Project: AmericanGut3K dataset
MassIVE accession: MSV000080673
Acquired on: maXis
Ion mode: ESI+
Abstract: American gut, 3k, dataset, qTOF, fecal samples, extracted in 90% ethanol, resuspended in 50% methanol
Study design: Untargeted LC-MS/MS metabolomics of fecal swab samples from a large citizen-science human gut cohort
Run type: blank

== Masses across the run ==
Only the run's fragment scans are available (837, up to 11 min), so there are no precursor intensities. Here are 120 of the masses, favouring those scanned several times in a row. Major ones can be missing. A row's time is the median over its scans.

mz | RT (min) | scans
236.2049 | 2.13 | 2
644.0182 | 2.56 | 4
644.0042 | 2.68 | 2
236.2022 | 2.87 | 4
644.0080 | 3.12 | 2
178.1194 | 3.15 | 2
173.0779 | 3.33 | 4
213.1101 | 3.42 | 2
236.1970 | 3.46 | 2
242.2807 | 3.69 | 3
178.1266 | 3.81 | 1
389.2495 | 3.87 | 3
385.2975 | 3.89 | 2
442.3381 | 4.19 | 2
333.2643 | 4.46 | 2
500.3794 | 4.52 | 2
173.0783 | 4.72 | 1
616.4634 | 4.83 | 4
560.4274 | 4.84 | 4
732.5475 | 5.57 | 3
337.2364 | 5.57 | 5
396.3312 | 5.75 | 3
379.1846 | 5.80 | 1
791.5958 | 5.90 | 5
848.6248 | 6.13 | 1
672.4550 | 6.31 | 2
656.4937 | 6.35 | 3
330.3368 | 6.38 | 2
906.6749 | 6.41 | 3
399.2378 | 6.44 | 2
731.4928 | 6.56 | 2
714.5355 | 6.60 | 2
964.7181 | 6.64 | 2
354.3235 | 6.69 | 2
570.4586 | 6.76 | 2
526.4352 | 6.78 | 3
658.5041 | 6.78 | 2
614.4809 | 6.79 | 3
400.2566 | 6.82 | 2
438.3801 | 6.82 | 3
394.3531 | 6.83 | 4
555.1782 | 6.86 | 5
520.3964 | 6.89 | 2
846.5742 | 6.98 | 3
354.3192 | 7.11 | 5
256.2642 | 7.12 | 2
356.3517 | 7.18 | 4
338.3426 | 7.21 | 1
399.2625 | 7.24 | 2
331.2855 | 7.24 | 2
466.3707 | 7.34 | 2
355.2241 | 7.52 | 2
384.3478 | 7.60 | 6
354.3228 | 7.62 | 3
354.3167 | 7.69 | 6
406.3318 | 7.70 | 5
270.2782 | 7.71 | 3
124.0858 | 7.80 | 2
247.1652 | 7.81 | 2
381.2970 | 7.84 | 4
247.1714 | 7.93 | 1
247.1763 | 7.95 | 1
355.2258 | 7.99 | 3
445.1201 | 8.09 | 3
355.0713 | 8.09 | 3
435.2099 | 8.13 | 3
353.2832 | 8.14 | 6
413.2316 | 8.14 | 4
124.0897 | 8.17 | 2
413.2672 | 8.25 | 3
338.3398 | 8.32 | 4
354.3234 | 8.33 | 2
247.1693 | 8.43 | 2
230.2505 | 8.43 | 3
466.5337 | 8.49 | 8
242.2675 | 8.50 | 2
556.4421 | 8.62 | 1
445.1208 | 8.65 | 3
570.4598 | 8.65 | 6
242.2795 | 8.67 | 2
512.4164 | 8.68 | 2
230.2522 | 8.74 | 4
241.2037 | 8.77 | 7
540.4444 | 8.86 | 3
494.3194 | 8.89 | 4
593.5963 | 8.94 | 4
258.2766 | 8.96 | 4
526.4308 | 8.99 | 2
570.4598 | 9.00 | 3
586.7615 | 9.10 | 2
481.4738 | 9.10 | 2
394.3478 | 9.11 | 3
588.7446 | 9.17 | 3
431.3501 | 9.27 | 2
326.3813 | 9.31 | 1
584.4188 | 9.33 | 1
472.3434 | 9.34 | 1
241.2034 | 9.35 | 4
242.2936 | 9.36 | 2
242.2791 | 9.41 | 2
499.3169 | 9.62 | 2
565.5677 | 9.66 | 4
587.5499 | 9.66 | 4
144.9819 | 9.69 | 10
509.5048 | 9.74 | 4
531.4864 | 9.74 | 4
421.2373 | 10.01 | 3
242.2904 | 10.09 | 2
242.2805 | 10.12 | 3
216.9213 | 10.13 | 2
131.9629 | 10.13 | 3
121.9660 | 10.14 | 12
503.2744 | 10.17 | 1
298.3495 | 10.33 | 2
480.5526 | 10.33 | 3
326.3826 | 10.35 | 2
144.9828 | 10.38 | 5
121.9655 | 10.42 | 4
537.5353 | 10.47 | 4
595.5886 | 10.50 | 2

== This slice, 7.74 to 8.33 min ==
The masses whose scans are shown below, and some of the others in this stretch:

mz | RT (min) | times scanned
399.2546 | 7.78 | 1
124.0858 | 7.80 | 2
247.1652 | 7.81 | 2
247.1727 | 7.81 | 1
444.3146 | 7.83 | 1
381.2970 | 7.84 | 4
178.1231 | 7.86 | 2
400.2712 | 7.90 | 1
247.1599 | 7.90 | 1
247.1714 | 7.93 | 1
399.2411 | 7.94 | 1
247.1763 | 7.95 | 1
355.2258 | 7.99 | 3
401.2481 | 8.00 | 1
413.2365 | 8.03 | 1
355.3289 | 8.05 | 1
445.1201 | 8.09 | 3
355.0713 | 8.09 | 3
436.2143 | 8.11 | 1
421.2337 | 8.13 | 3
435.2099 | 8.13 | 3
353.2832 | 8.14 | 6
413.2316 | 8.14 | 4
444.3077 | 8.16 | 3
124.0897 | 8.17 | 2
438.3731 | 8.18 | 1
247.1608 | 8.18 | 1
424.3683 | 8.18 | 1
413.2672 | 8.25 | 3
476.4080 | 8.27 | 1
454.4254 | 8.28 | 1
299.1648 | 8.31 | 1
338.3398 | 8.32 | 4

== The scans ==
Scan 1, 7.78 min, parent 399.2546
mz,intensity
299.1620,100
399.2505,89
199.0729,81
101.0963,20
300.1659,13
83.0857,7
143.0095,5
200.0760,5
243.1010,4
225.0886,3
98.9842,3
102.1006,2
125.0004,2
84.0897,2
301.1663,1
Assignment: Small ions: 101.0963 C6H13O+, 83.0857 C6H11+. No confident formula. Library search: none.

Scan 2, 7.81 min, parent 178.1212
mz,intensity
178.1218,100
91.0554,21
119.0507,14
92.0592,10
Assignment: Ion formula probably C11H16NO+. This scan alone may not settle the call.

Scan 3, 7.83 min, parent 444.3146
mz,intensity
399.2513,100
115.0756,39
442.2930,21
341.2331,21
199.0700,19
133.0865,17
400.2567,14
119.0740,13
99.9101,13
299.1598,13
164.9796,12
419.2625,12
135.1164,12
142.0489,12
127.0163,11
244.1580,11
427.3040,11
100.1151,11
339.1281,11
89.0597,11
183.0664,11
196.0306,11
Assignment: Small ions: 142.0489 C6H8NO3+, 135.1164 C10H15+, 133.0865 C6H13O3+, 115.0756 C6H11O2+, 89.0597 C4H9O2+. Often a marker: 133.0865 (polyethylene glycol unit); isomers are possible. No confident formula. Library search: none.

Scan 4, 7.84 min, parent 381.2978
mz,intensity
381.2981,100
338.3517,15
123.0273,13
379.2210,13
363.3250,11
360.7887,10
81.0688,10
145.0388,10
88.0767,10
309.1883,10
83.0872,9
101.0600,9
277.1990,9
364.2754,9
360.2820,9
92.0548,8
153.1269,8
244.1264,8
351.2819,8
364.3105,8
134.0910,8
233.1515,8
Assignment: Ion formula probably C21H42NaO4+. This scan alone may not settle the call.

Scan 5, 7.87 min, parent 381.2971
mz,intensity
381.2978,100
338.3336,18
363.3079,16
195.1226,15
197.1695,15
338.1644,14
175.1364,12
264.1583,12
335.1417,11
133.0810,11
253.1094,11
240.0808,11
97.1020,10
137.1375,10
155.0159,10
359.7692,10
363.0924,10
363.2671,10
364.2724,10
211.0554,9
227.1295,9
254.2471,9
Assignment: Ion formula probably C21H42NaO4+. This scan alone may not settle the call. Much of the strong signal is not assigned to this ion.

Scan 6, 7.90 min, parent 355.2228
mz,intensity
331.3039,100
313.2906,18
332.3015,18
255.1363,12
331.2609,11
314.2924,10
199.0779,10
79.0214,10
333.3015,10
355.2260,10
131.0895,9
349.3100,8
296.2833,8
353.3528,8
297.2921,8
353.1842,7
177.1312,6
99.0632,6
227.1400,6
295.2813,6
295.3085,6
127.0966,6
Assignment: No confident formula. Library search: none.

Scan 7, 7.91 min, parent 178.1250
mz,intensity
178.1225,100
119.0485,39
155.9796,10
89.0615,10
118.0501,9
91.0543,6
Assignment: No confident formula. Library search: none.

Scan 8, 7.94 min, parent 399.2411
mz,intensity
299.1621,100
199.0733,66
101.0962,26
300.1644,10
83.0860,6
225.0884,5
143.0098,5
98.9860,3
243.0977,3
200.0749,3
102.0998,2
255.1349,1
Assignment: Small ions: 101.0962 C6H13O+, 83.0860 C6H11+. No confident formula. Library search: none.

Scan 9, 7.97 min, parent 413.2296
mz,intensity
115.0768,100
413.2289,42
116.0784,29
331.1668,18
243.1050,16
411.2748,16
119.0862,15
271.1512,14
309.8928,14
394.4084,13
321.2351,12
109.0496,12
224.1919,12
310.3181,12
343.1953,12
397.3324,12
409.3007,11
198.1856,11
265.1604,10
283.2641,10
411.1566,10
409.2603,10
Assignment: Small ions: 119.0862 C9H11+. No confident formula. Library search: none.

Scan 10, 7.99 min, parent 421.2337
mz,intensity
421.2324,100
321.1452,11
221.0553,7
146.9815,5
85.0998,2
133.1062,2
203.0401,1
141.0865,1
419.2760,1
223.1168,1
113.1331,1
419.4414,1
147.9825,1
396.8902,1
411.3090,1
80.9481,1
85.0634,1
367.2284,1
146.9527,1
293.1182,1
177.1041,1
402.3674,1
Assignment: Ion formula C18H39NaO7P+; adduct and structure open.

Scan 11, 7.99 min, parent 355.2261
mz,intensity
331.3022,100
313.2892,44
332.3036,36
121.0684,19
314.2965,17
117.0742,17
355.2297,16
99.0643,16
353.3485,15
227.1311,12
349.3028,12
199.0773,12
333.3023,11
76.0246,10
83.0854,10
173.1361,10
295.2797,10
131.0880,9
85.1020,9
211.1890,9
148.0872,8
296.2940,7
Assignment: Ion formula probably C23H31O3+. Much of the strong signal is not assigned to this ion.

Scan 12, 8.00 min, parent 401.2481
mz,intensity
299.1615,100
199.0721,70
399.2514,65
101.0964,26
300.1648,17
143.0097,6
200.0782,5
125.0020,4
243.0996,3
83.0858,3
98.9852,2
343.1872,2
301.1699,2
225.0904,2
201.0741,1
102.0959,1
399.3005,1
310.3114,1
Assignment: Ion formula probably C18H40O7P+. What was isolated is the M+2 isotope of that ion.

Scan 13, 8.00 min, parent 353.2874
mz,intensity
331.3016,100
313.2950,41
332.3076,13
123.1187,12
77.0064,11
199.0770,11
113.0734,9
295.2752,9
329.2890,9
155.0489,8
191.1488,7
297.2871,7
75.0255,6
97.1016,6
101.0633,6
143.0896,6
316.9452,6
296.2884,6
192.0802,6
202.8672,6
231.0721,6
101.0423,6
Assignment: Small ions: 97.1016 C7H13+. No confident formula. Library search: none.

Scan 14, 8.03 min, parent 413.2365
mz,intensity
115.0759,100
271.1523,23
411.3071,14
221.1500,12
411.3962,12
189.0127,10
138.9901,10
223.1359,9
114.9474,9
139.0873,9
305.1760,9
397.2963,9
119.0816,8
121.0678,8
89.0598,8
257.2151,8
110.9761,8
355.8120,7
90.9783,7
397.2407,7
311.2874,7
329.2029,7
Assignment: Small ions: 139.0873 C7H11N2O+, 115.0759 C6H11O2+, 89.0598 C4H9O2+. No confident formula. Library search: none.

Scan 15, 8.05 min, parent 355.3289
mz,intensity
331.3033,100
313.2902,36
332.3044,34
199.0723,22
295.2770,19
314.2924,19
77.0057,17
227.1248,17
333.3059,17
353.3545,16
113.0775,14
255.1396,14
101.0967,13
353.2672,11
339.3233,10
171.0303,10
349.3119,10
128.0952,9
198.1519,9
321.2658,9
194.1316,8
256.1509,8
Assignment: Small ions: 101.0967 C6H13O+. No confident formula. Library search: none.

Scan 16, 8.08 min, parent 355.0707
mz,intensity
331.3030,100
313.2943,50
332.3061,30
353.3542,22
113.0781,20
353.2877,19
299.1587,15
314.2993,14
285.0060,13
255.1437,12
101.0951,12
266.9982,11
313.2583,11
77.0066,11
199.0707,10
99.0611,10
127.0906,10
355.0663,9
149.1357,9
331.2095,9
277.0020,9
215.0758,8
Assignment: No confident formula. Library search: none.

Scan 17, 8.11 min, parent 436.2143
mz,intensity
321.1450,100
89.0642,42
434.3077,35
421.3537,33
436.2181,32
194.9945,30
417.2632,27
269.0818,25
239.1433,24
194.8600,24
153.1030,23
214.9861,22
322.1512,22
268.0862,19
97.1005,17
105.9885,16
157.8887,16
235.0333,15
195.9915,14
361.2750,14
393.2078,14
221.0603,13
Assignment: Precursor loses HNCO to 393.2078. Small ions: 153.1030 C8H13N2O+, 97.1005 C7H13+. No confident formula. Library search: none.

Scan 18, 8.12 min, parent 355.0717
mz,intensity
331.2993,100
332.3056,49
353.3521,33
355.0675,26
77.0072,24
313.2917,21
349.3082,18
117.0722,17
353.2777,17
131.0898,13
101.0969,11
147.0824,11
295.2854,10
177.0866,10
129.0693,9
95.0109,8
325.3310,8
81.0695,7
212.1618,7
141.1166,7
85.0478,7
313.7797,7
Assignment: Small ions: 129.0693 C10H9+, 101.0969 C6H13O+, 81.0695 C6H9+. No confident formula. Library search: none.

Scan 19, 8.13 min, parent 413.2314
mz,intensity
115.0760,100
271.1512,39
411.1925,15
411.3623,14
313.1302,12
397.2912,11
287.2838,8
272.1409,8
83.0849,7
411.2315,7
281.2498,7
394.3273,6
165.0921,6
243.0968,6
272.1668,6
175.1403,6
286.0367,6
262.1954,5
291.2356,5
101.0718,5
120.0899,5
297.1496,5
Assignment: Ion formula probably C25H33O5+. This scan alone may not settle the call.
Peaks: m/z 83.0849 C6H11+; m/z 115.0760 C6H11O2+; m/z 297.1496 C19H21O3+ (loss of C6H12O2)

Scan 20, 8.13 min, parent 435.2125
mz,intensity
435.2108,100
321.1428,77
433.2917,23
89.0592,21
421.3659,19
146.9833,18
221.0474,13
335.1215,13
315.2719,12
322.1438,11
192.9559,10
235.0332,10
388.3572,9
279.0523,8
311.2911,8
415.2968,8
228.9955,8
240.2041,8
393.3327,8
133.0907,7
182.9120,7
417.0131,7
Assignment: Ion formula probably C18H37NaO8P+. This scan alone may not settle the call.
Peaks: m/z 89.0592 C4H9O2+; m/z 146.9833 C4H4O4P+; m/z 235.0332 C6H13NaO6P+; m/z 321.1428 C12H27NaO6P+ (loss of C6H10O2); m/z 335.1215 C12H25NaO7P+ (loss of C6H12O); m/z 435.2108 precursor
Candidates for C18H37O8P [M+Na]+, with the chance of each: bis(2-butoxyethyl) 2-(4-oxobutoxy)ethyl phosphate, CCCCOCCOP(=O)(OCCOCCCC)OCCOCCCC=O: 0.27; other: 0.73

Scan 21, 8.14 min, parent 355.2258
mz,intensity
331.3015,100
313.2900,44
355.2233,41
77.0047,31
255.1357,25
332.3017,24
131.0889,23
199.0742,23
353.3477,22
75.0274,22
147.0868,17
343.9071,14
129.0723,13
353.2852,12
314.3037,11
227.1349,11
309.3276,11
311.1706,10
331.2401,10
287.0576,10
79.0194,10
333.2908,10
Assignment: No confident formula. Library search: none.

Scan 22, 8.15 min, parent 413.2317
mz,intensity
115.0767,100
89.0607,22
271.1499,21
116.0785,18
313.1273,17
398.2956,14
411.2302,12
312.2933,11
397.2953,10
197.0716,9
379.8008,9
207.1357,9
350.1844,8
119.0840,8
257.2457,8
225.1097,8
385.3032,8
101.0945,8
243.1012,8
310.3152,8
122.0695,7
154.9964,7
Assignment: Ion formula probably C25H33O5+. This scan alone may not settle the call.

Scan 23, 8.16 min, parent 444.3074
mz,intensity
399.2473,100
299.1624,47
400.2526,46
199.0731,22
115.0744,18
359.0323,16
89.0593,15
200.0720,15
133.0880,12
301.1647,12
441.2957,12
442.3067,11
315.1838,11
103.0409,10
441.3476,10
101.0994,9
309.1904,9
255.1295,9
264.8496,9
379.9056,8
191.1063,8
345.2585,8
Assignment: Precursor loses C2H7N to 399.2473. Small ions: 89.0593 C4H9O2+. No confident formula. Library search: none.

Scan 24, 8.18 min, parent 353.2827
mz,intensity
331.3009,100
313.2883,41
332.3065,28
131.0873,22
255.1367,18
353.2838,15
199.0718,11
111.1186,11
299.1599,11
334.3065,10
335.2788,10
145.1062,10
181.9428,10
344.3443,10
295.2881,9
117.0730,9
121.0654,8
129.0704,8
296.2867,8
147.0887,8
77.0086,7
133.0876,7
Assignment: Small ions: 129.0704 C10H9+, 121.0654 C8H9O+. No confident formula. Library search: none.

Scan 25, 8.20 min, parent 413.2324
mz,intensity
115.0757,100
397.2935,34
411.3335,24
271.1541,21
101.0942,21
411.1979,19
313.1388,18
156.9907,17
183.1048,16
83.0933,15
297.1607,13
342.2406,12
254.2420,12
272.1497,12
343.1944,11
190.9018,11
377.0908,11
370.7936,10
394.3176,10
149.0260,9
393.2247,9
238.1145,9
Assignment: Ion formula probably C25H33O5+. Much of the strong signal is not assigned to this ion.

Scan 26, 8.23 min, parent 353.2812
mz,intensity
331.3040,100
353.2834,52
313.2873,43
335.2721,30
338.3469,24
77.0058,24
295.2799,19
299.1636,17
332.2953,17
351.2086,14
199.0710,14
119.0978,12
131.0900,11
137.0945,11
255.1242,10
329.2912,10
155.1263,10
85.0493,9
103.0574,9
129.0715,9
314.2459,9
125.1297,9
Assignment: Ion formula probably C23H38NaO+. Another ion of the same compound would help confirm this.

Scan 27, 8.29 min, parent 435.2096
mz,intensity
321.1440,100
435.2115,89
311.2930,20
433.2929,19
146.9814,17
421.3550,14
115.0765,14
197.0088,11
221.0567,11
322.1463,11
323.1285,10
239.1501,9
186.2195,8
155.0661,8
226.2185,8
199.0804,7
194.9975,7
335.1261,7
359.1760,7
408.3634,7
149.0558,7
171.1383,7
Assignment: Ion C18H37NaO8P+, likely [M+Na]+ of C18H37O8P; structure open.
Peaks: m/z 146.9814 C2H5NaO4P+; m/z 171.1383 C10H19O2+; m/z 435.2115 precursor
Candidates for C18H37O8P [M+Na]+, with the chance of each: bis(2-butoxyethyl) 2-(4-oxobutoxy)ethyl phosphate, CCCCOCCOP(=O)(OCCOCCCC)OCCOCCCC=O: 0.43; other: 0.57

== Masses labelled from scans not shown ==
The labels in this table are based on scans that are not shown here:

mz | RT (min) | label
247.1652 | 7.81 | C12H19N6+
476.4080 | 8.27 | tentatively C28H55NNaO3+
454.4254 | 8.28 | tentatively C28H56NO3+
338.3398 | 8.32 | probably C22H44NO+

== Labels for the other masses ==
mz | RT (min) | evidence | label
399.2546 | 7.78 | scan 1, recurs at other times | unlabelled (perhaps background, or a peak's tail)
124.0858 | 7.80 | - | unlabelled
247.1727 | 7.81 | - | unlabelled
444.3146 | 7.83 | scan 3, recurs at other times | unlabelled (perhaps background, or a peak's tail)
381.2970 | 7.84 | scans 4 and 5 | tentatively C21H42NaO4+
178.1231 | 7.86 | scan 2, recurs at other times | tentatively C11H16NO+ (perhaps background, or a peak's tail)
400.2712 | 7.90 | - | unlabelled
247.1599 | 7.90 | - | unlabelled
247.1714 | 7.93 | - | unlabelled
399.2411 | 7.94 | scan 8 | unlabelled
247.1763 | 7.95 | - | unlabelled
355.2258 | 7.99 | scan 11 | tentatively C23H31O3+ (the spectrum may be mixed)
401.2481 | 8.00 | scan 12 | perhaps an isotope peak of C18H40O7P+
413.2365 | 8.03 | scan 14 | unlabelled
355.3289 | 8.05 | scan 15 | unlabelled
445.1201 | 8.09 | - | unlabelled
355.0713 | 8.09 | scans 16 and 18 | unlabelled
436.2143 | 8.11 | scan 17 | unlabelled
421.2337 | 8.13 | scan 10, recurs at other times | probably C18H39NaO7P+ (perhaps background, or a peak's tail)
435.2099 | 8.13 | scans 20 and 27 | probably C18H37O8P [M+Na]+
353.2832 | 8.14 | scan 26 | tentatively C23H38NaO+
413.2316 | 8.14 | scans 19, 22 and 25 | tentatively C25H33O5+
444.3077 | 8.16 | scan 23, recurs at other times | unlabelled (perhaps background, or a peak's tail)
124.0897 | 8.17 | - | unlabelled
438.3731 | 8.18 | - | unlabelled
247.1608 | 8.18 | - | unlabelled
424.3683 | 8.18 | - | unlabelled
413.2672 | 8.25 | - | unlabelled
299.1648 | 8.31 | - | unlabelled